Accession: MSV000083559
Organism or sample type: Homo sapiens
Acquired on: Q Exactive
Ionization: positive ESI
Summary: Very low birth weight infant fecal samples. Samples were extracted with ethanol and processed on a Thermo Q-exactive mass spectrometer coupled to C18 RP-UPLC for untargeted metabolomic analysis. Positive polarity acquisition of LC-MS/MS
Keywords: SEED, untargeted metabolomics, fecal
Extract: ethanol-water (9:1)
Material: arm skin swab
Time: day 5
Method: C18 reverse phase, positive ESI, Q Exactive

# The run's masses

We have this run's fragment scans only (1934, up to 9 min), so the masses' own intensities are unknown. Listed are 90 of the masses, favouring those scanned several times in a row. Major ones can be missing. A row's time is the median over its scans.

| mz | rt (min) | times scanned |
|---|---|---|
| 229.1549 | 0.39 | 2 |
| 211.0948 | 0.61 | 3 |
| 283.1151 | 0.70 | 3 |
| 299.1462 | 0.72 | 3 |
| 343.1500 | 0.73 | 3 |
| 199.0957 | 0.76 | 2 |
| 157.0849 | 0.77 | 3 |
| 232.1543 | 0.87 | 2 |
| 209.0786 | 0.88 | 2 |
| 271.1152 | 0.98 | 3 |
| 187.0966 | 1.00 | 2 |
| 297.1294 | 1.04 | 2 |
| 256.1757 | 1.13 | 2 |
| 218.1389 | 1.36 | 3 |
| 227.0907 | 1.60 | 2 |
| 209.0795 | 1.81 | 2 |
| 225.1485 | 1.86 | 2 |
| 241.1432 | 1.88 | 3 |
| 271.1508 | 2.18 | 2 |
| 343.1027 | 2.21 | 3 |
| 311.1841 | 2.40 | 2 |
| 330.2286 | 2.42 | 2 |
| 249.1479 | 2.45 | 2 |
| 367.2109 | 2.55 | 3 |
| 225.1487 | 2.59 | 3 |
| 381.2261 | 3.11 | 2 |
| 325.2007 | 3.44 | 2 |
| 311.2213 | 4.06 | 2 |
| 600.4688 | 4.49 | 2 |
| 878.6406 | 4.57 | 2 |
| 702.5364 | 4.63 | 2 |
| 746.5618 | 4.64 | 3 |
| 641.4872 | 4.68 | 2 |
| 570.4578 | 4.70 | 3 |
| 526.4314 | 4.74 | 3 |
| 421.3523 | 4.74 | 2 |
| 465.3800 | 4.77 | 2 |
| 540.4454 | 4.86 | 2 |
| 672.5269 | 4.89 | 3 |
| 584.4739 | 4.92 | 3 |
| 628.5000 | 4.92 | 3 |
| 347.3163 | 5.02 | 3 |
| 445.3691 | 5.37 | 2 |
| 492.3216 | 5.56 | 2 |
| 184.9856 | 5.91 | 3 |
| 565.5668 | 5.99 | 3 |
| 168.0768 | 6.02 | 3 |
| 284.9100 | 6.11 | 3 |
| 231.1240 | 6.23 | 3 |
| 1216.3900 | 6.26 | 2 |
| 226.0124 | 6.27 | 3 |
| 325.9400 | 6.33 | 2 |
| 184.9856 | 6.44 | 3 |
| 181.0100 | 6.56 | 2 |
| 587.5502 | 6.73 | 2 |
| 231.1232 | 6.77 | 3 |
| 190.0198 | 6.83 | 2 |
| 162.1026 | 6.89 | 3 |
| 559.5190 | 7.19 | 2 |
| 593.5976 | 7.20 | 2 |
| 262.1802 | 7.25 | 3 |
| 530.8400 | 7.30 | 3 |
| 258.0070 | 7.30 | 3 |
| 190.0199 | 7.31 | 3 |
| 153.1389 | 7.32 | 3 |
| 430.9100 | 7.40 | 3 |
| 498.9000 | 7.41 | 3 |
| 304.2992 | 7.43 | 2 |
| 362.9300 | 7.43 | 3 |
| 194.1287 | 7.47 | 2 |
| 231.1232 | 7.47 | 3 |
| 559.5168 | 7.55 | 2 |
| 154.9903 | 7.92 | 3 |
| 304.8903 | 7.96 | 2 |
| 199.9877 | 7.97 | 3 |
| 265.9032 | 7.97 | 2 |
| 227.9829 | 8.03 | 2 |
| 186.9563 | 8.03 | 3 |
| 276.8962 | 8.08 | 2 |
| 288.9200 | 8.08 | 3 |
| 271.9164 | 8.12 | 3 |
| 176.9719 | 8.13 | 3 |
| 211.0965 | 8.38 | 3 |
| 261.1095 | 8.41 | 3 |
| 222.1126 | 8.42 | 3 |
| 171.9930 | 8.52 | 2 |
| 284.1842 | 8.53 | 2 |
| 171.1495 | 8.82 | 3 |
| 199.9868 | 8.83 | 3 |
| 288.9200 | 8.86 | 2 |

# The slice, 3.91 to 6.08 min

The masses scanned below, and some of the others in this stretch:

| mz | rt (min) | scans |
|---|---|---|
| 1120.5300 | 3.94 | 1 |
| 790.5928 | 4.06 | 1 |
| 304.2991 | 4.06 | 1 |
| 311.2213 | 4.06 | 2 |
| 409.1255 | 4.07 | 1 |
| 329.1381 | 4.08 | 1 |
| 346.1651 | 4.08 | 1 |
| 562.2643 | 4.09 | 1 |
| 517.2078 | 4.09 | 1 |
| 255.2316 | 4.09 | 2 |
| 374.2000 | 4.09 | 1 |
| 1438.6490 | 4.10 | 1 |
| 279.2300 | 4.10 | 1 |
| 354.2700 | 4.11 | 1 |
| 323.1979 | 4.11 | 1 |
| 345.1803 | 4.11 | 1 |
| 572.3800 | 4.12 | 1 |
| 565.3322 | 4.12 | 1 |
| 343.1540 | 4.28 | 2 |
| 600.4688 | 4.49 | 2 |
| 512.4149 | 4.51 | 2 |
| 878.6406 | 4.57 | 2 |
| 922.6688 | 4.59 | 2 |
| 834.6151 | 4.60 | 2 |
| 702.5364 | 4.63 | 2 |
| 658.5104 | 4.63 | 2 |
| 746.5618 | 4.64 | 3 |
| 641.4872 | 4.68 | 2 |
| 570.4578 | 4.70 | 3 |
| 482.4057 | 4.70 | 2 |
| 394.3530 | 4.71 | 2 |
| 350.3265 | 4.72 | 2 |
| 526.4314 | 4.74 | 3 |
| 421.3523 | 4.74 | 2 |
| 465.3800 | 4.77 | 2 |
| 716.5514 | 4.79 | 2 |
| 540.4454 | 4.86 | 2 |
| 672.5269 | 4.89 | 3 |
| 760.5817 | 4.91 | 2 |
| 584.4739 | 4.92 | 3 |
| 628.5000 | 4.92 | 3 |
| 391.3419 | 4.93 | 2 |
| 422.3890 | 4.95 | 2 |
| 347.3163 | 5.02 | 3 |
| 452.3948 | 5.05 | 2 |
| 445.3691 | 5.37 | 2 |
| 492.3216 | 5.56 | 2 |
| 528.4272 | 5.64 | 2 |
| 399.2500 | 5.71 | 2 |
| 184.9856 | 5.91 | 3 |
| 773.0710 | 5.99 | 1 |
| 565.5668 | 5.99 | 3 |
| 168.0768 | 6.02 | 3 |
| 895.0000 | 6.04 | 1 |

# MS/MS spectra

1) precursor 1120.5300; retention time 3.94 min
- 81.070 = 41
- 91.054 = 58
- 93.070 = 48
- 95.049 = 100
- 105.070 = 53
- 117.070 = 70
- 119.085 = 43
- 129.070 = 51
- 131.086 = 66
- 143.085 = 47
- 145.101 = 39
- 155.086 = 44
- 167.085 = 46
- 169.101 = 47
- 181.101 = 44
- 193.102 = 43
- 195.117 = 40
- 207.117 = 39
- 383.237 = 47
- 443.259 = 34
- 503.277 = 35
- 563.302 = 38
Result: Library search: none. Formula: undetermined. Small ions: 169.101 C13H13+, 155.086 C12H11+, 145.101 C11H13+, 143.085 C11H11+, 131.086 C10H11+, 129.070 C10H9+, 119.085 C9H11+, 117.070 C9H9+, 105.070 C8H9+, 93.070 C7H9+, 91.054 C7H7+, 81.070 C6H9+. Often a marker: 91.054 (benzyl or tropylium); isomers are possible.

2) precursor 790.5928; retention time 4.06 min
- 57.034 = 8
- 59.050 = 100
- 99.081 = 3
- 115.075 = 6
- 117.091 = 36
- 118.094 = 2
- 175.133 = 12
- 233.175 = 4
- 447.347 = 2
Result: Likely CC(O)COC(C)COC(C)COC(C)COC(C)COC(C)COC(C)COC(C)COC(C)COC(C)COC(C)COC(C)COC(C)CO (C39H80O14, [M+NH4]+).
Ranked candidates for C39H80O14 [M+NH4]+: CC(O)COC(C)COC(C)COC(C)COC(C)COC(C)COC(C)COC(C)COC(C)COC(C)COC(C)COC(C)COC(C)CO: 77% | not listed: 23%
Fragment ions: 57.034 = C3H5O+ | 59.050 = C3H7O+ | 115.075 = C6H11O2+ | 117.091 = C6H13O2+ | 175.133 = C9H19O3+

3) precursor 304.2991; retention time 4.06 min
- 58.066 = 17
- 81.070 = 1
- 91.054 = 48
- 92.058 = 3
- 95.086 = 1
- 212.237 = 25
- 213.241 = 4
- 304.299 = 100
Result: [M]+ of C21H38N; a weak lead is Benzododecinium, CCCCCCCCCCCC[N+](C)(C)Cc1ccccc1 or something close to it.
Fragment ions: 58.066 = C3H8N+ | 91.054 = C7H7+ | 212.237 = C14H30N+ loss of C7H8 | 304.299 = precursor

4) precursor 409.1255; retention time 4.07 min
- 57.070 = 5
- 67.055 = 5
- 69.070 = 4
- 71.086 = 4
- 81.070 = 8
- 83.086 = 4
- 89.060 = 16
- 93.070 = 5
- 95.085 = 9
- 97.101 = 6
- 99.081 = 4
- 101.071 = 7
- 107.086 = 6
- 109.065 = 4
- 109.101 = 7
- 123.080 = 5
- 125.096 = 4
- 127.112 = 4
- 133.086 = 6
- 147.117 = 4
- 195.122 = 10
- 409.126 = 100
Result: Ion C21H22NaO7+, likely [M+Na]+ of C21H22O7; structure open.
Fragment ions: 57.070 = C4H9+ | 67.055 = C5H7+ | 69.070 = C5H9+ | 71.086 = C5H11+ | 81.070 = C6H9+ | 83.086 = C6H11+ | 89.060 = C4H9O2+ | 93.070 = C7H9+ | 95.085 = C7H11+ | 97.101 = C7H13+ | 99.081 = C6H11O+ | 107.086 = C8H11+ | 109.065 = C7H9O+ | 109.101 = C8H13+ | 123.080 = C8H11O+ | 125.096 = C8H13O+ | 127.112 = C8H15O+ | 133.086 = C6H13O3+ | 147.117 = C11H15+ | 409.126 = precursor

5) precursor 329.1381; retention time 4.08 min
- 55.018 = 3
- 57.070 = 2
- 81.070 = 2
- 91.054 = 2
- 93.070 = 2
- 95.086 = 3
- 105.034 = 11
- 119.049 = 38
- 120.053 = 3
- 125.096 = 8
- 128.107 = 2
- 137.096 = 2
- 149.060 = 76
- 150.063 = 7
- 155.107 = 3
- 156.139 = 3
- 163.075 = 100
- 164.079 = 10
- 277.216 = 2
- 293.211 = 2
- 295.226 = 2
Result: [M+H]+ of C19H20O5; best candidate, uncertain: 2-(2-benzoyloxyethoxy)ethyl 4-methylbenzoate, Cc1ccc(C(=O)OCCOCCOC(=O)c2ccccc2)cc1.
Ranked candidates for C19H20O5 [M+H]+: 2-(2-benzoyloxyethoxy)ethyl 4-methylbenzoate, Cc1ccc(C(=O)OCCOCCOC(=O)c2ccccc2)cc1: 60% | not listed: 40%
Fragment ions: 105.034 = C7H5O+ | 119.049 = C8H7O+ | 125.096 = C8H13O+ | 149.060 = C9H9O2+ | 163.075 = C10H11O2+

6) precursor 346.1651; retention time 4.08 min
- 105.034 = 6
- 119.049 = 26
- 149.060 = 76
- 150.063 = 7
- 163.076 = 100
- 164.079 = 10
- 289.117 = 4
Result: Comes out with scan 5, and together they fit one molecule, C19H20O5, as [M+H]+ there and [M+NH4]+ here. [M+NH4]+ of C19H20O5; a weak lead is 2-(2-benzoyloxyethoxy)ethyl 4-methylbenzoate, Cc1ccc(C(=O)OCCOCCOC(=O)c2ccccc2)cc1 or something close to it.
Ranked candidates for C19H20O5 [M+NH4]+: 2-(2-benzoyloxyethoxy)ethyl 4-methylbenzoate, Cc1ccc(C(=O)OCCOCCOC(=O)c2ccccc2)cc1: 39% | Cc1cccc(C(=O)OCCOCCOC(=O)c2ccccc2)c1 (in silico): 4% | not listed: 57%
Fragment ions: 105.034 = C7H5O+ | 119.049 = C8H7O+ | 149.060 = C9H9O2+ | 163.076 = C10H11O2+

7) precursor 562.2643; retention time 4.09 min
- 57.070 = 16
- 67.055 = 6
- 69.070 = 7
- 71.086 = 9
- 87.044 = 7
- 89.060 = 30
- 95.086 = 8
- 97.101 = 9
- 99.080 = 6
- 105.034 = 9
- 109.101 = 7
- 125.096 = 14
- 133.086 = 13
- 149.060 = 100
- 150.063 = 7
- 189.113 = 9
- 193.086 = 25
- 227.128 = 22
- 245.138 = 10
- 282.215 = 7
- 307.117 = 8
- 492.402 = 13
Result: Ion formula probably C29H40NO10+.
Fragment ions: 57.070 = C4H9+ | 67.055 = C5H7+ | 69.070 = C5H9+ | 71.086 = C5H11+ | 87.044 = C4H7O2+ | 89.060 = C4H9O2+ | 95.086 = C7H11+ | 97.101 = C7H13+ | 99.080 = C6H11O+ | 105.034 = C7H5O+ | 109.101 = C8H13+ | 125.096 = C8H13O+ | 133.086 = C6H13O3+ | 149.060 = C9H9O2+ | 189.113 = C9H17O4+ | 193.086 = C11H13O3+ | 227.128 = C12H19O4+ | 245.138 = C12H21O5+ | 307.117 = C16H19O6+

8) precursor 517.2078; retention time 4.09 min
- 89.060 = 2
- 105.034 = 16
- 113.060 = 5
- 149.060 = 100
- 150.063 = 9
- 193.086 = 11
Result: Ion formula probably C27H33O10+.
Fragment ions: 105.034 = C7H5O+ | 113.060 = C6H9O2+ | 149.060 = C9H9O2+ | 193.086 = C11H13O3+

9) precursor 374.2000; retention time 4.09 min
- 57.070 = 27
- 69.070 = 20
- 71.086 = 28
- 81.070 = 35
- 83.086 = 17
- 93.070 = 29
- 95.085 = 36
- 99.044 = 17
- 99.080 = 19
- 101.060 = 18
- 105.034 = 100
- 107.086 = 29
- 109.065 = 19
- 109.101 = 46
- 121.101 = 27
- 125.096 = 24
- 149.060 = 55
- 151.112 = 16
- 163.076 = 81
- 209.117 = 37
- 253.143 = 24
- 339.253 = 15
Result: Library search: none. Formula candidates: C18H32NO5S+, score 0.55. The first would be C18H31NO5S as [M+H]+. Assuming C18H32NO5S+: fragments: 253.143 C14H21O4+, 209.117 C12H17O3+, 163.076 C10H11O2+, 151.112 C10H15O+, 149.060 C9H9O2+, 125.096 C8H13O+, 121.101 C9H13+, 109.101 C8H13+, 109.065 C7H9O+, 107.086 C8H11+, 105.034 C7H5O+, 101.060 C5H9O2+, 99.080 C6H11O+, 99.044 C5H7O2+, 95.085 C7H11+, 93.070 C7H9+, 83.086 C6H11+, 81.070 C6H9+, 71.086 C5H11+, 69.070 C5H9+, 57.070 C4H9+.

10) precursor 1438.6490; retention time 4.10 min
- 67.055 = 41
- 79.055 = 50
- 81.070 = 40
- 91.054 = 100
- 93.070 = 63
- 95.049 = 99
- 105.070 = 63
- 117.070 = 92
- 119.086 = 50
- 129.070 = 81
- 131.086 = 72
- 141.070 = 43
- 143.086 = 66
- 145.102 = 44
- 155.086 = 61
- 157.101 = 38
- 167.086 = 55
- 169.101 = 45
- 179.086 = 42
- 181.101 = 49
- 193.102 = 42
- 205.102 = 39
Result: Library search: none. Formula: undetermined. Small ions: 169.101 C13H13+, 157.101 C12H13+, 155.086 C12H11+, 145.102 C11H13+, 143.086 C11H11+, 141.070 C11H9+, 131.086 C10H11+, 129.070 C10H9+, 119.086 C9H11+, 117.070 C9H9+, 105.070 C8H9+, 93.070 C7H9+, 91.054 C7H7+, 81.070 C6H9+, 79.055 C6H7+, 67.055 C5H7+. Often a marker: 91.054 (benzyl or tropylium); isomers are possible.

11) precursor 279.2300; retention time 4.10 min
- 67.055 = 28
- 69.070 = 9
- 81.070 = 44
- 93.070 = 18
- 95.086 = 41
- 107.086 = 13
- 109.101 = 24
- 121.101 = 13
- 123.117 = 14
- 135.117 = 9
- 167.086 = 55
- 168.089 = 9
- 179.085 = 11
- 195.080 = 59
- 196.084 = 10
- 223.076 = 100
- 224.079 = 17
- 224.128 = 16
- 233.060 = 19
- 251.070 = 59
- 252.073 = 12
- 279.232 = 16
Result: The ion is C18H31O2+. A better scan would help confirm this. Some main peaks are unassigned, so the spectrum may be mixed.

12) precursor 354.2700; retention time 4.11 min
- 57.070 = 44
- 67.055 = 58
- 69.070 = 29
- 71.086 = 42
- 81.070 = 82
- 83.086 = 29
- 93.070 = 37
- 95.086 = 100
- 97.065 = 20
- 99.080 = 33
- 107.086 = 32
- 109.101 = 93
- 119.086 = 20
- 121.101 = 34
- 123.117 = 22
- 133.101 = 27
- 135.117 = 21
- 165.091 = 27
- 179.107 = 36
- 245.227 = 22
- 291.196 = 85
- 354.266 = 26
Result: Ion formula probably C21H37O4+. What was isolated is the M+1 isotope of that ion.

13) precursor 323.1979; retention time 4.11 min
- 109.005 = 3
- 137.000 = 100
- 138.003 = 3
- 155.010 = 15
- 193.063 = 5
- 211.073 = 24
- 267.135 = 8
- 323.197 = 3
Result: Likely butyl 3-dibutoxyphosphorylpropanoate, CCCCOC(=O)CCP(=O)(OCCCC)OCCCC (C15H31O5P, [M+H]+).
Ranked candidates for C15H31O5P [M+H]+: butyl 3-dibutoxyphosphorylpropanoate, CCCCOC(=O)CCP(=O)(OCCCC)OCCCC: 73% | not listed: 27%
Fragment ions: 137.000 = C3H6O4P+ | 155.010 = C3H8O5P+ | 193.063 = C7H14O4P+ | 211.073 = C7H16O5P+ | 267.135 = C11H24O5P+ loss of C4H8 | 323.197 = precursor

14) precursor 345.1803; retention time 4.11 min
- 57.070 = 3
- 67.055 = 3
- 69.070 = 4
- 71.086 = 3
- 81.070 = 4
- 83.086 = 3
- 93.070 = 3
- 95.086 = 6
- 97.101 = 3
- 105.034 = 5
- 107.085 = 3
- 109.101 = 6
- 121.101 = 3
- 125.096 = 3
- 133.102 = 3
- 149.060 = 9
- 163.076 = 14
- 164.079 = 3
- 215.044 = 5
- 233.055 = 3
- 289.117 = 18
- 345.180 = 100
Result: Elutes with scan 13, and together they fit one molecule, C15H31O5P, as [M+H]+ there and [M+Na]+ here. Without that clue: Ion formula probably C19H25N2O4+. This spectrum alone may not be enough to confirm it.
Fragment ions: 57.070 = C4H9+ | 67.055 = C5H7+ | 69.070 = C5H9+ | 71.086 = C5H11+ | 81.070 = C6H9+ | 83.086 = C6H11+ | 93.070 = C7H9+ | 95.086 = C7H11+ | 97.101 = C7H13+ | 105.034 = C7H5O+ | 107.085 = C8H11+ | 109.101 = C8H13+ | 121.101 = C9H13+ | 125.096 = C8H13O+ | 133.102 = C10H13+ | 149.060 = C9H9O2+ | 163.076 = C10H11O2+ | 215.044 = C11H7N2O3+ | 233.055 = C11H9N2O4+ | 289.117 = C15H17N2O4+ loss of C4H8 | 345.180 = precursor

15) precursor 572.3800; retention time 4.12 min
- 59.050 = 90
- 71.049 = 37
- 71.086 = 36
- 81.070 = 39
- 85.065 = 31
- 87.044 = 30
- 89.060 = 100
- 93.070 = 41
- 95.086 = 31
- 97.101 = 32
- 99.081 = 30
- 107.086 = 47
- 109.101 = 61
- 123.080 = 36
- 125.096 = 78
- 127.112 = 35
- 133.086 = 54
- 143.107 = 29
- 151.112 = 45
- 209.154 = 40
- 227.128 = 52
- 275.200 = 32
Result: Ion formula probably C30H54NO9+. Another ion of the same compound would help confirm this.
Fragment ions: 59.050 = C3H7O+ | 71.049 = C4H7O+ | 71.086 = C5H11+ | 81.070 = C6H9+ | 85.065 = C5H9O+ | 87.044 = C4H7O2+ | 89.060 = C4H9O2+ | 93.070 = C7H9+ | 95.086 = C7H11+ | 97.101 = C7H13+ | 99.081 = C6H11O+ | 107.086 = C8H11+ | 109.101 = C8H13+ | 123.080 = C8H11O+ | 125.096 = C8H13O+ | 127.112 = C8H15O+ | 133.086 = C6H13O3+ | 143.107 = C8H15O2+ | 151.112 = C10H15O+ | 209.154 = C13H21O2+ | 227.128 = C12H19O4+ | 275.200 = C18H27O2+

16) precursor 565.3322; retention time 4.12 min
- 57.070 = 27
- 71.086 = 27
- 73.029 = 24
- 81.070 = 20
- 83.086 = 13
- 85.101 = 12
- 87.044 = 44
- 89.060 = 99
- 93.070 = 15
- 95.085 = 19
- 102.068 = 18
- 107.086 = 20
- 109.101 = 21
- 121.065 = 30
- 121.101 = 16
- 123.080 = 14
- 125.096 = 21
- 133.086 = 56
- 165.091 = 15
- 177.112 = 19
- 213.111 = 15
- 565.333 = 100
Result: Ion formula probably C29H50NaO9+. Another ion of the same compound would help confirm this.
Fragment ions: 57.070 = C4H9+ | 71.086 = C5H11+ | 73.029 = C3H5O2+ | 81.070 = C6H9+ | 83.086 = C6H11+ | 85.101 = C6H13+ | 87.044 = C4H7O2+ | 89.060 = C4H9O2+ | 93.070 = C7H9+ | 95.085 = C7H11+ | 107.086 = C8H11+ | 109.101 = C8H13+ | 121.065 = C8H9O+ | 121.101 = C9H13+ | 123.080 = C8H11O+ | 125.096 = C8H13O+ | 133.086 = C6H13O3+ | 165.091 = C10H13O2+ | 177.112 = C8H17O4+ | 213.111 = C11H17O4+ | 565.333 = precursor

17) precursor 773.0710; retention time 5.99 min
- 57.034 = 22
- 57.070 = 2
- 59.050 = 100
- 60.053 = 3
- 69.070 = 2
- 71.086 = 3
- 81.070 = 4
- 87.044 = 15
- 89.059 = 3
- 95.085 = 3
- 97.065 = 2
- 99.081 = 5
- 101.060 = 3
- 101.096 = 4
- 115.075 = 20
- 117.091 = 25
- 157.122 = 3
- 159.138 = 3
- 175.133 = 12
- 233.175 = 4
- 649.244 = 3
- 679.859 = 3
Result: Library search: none. Formula: undetermined. Small ions: 87.044 C4H7O2+, 59.050 C3H7O+, 57.034 C3H5O+.

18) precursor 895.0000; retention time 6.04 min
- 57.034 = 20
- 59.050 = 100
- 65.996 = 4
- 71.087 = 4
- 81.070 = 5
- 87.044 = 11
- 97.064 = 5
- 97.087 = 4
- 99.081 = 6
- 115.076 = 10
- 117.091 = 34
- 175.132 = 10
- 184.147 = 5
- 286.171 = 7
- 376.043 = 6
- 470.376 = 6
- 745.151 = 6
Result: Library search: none. Formula: undetermined. Small ions: 117.091 C6H13O2+, 87.044 C4H7O2+, 81.070 C6H9+, 59.050 C3H7O+, 57.034 C3H5O+.

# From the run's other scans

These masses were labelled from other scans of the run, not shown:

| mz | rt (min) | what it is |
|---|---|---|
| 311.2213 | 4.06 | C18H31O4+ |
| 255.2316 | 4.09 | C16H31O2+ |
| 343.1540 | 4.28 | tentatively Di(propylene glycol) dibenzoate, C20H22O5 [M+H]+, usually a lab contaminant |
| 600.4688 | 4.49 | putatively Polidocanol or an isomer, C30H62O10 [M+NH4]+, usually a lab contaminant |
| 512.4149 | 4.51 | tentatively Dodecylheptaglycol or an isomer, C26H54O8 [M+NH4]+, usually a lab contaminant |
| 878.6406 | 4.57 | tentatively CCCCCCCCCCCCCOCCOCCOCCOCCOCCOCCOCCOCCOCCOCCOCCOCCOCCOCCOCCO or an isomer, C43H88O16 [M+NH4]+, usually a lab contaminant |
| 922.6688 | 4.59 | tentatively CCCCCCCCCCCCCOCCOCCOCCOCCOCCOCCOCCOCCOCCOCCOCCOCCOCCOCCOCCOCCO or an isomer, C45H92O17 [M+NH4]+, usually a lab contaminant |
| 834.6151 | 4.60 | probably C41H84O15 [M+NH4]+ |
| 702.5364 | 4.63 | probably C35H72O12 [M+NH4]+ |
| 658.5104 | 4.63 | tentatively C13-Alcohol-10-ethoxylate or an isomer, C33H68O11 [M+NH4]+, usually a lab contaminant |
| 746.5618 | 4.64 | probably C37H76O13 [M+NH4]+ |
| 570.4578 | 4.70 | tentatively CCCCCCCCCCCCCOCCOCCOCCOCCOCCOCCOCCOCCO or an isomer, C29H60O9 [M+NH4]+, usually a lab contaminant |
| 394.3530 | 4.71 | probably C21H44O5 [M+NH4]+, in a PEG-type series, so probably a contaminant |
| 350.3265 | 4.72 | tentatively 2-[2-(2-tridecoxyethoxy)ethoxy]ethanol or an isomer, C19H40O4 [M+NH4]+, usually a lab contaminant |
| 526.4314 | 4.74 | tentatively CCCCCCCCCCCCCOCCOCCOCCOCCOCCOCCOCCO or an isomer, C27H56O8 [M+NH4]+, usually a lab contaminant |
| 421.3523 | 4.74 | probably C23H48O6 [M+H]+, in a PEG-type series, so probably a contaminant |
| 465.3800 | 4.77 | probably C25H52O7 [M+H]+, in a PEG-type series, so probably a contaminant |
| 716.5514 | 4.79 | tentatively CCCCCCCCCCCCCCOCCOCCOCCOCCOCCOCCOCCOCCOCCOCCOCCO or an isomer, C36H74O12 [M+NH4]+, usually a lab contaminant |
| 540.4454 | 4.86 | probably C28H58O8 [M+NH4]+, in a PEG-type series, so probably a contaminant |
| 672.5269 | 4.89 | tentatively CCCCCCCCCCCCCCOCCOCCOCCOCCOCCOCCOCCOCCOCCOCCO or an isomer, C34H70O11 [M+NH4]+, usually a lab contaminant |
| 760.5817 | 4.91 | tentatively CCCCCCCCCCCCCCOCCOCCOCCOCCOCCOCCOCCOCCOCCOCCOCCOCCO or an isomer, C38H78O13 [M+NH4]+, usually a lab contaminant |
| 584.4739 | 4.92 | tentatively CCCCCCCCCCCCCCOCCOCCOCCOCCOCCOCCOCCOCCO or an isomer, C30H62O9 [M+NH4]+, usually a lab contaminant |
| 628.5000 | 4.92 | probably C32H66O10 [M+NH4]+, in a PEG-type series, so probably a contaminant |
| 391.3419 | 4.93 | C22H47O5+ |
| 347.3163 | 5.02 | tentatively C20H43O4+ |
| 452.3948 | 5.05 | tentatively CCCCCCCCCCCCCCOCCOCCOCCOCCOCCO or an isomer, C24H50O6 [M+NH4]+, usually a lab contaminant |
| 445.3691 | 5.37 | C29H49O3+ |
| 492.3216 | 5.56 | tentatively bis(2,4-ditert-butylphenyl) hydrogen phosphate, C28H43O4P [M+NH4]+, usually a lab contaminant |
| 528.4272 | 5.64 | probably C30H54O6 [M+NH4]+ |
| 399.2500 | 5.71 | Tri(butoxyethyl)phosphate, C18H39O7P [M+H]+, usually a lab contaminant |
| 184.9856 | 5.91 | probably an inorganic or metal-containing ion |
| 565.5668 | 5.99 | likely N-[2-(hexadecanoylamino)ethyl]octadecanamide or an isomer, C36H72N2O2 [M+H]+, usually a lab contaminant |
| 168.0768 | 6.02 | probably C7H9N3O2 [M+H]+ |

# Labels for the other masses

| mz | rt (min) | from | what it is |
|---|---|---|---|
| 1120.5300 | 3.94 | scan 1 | not assigned |
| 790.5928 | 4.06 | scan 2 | likely CC(O)COC(C)COC(C)COC(C)COC(C)COC(C)COC(C)COC(C)COC(C)COC(C)COC(C)COC(C)COC(C)CO, C39H80O14 [M+NH4]+, usually a lab contaminant |
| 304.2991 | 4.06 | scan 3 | tentatively Benzododecinium or an isomer, C21H38N [M]+, usually a lab contaminant |
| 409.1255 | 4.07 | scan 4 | probably C21H22O7 [M+Na]+ |
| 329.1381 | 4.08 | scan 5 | tentatively 2-(2-benzoyloxyethoxy)ethyl 4-methylbenzoate, C19H20O5 [M+H]+, usually a lab contaminant |
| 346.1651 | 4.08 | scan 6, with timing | probably [M+NH4]+ of the molecule that gives 329.1381 (tentatively 2-(2-benzoyloxyethoxy)ethyl 4-methylbenzoate), usually a lab contaminant |
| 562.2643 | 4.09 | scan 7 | tentatively C29H40NO10+ |
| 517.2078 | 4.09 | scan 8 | tentatively C27H33O10+ |
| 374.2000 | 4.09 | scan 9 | not assigned |
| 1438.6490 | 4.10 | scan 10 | not assigned |
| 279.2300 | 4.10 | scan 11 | probably C18H31O2+ (the spectrum may be mixed) |
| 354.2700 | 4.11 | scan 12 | perhaps an isotope peak of C21H37O4+ |
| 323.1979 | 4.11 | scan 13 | likely butyl 3-dibutoxyphosphorylpropanoate, C15H31O5P [M+H]+, usually a lab contaminant |
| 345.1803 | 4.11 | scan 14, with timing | tentatively C19H25N2O4+, though it may just be [M+Na]+ of the molecule that gives 323.1979 (likely butyl 3-dibutoxyphosphorylpropanoate), usually a lab contaminant |
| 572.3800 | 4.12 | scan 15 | tentatively C30H54NO9+ |
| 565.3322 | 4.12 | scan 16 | tentatively C29H50NaO9+ |
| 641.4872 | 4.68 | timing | probably [M+H]+ of the molecule that gives 658.5104 (tentatively C13-Alcohol-10-ethoxylate or an isomer), usually a lab contaminant |
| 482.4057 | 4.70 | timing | probably [M+NH4]+ of the molecule that gives 465.3800 (C25H52O7), in a PEG-type series, so probably a contaminant |
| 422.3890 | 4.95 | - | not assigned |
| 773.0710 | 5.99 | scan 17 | not assigned |
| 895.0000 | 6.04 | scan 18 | not assigned |

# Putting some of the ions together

- At 4.08 min, 2 masses probably come from one molecule, tentatively 2-(2-benzoyloxyethoxy)ethyl 4-methylbenzoate (C19H20O5), usually a lab contaminant: 329.1381 [M+H]+ and 346.1651 [M+NH4]+.
- At 4.63 min, 2 masses probably come from one molecule, tentatively C13-Alcohol-10-ethoxylate or an isomer (C33H68O11), usually a lab contaminant: 658.5104 [M+NH4]+ and 641.4872 [M+H]+.
- At 4.77 min, 2 masses probably come from one molecule, C25H52O7, in a PEG-type series, so probably a contaminant: 465.3800 [M+H]+ and 482.4057 [M+NH4]+.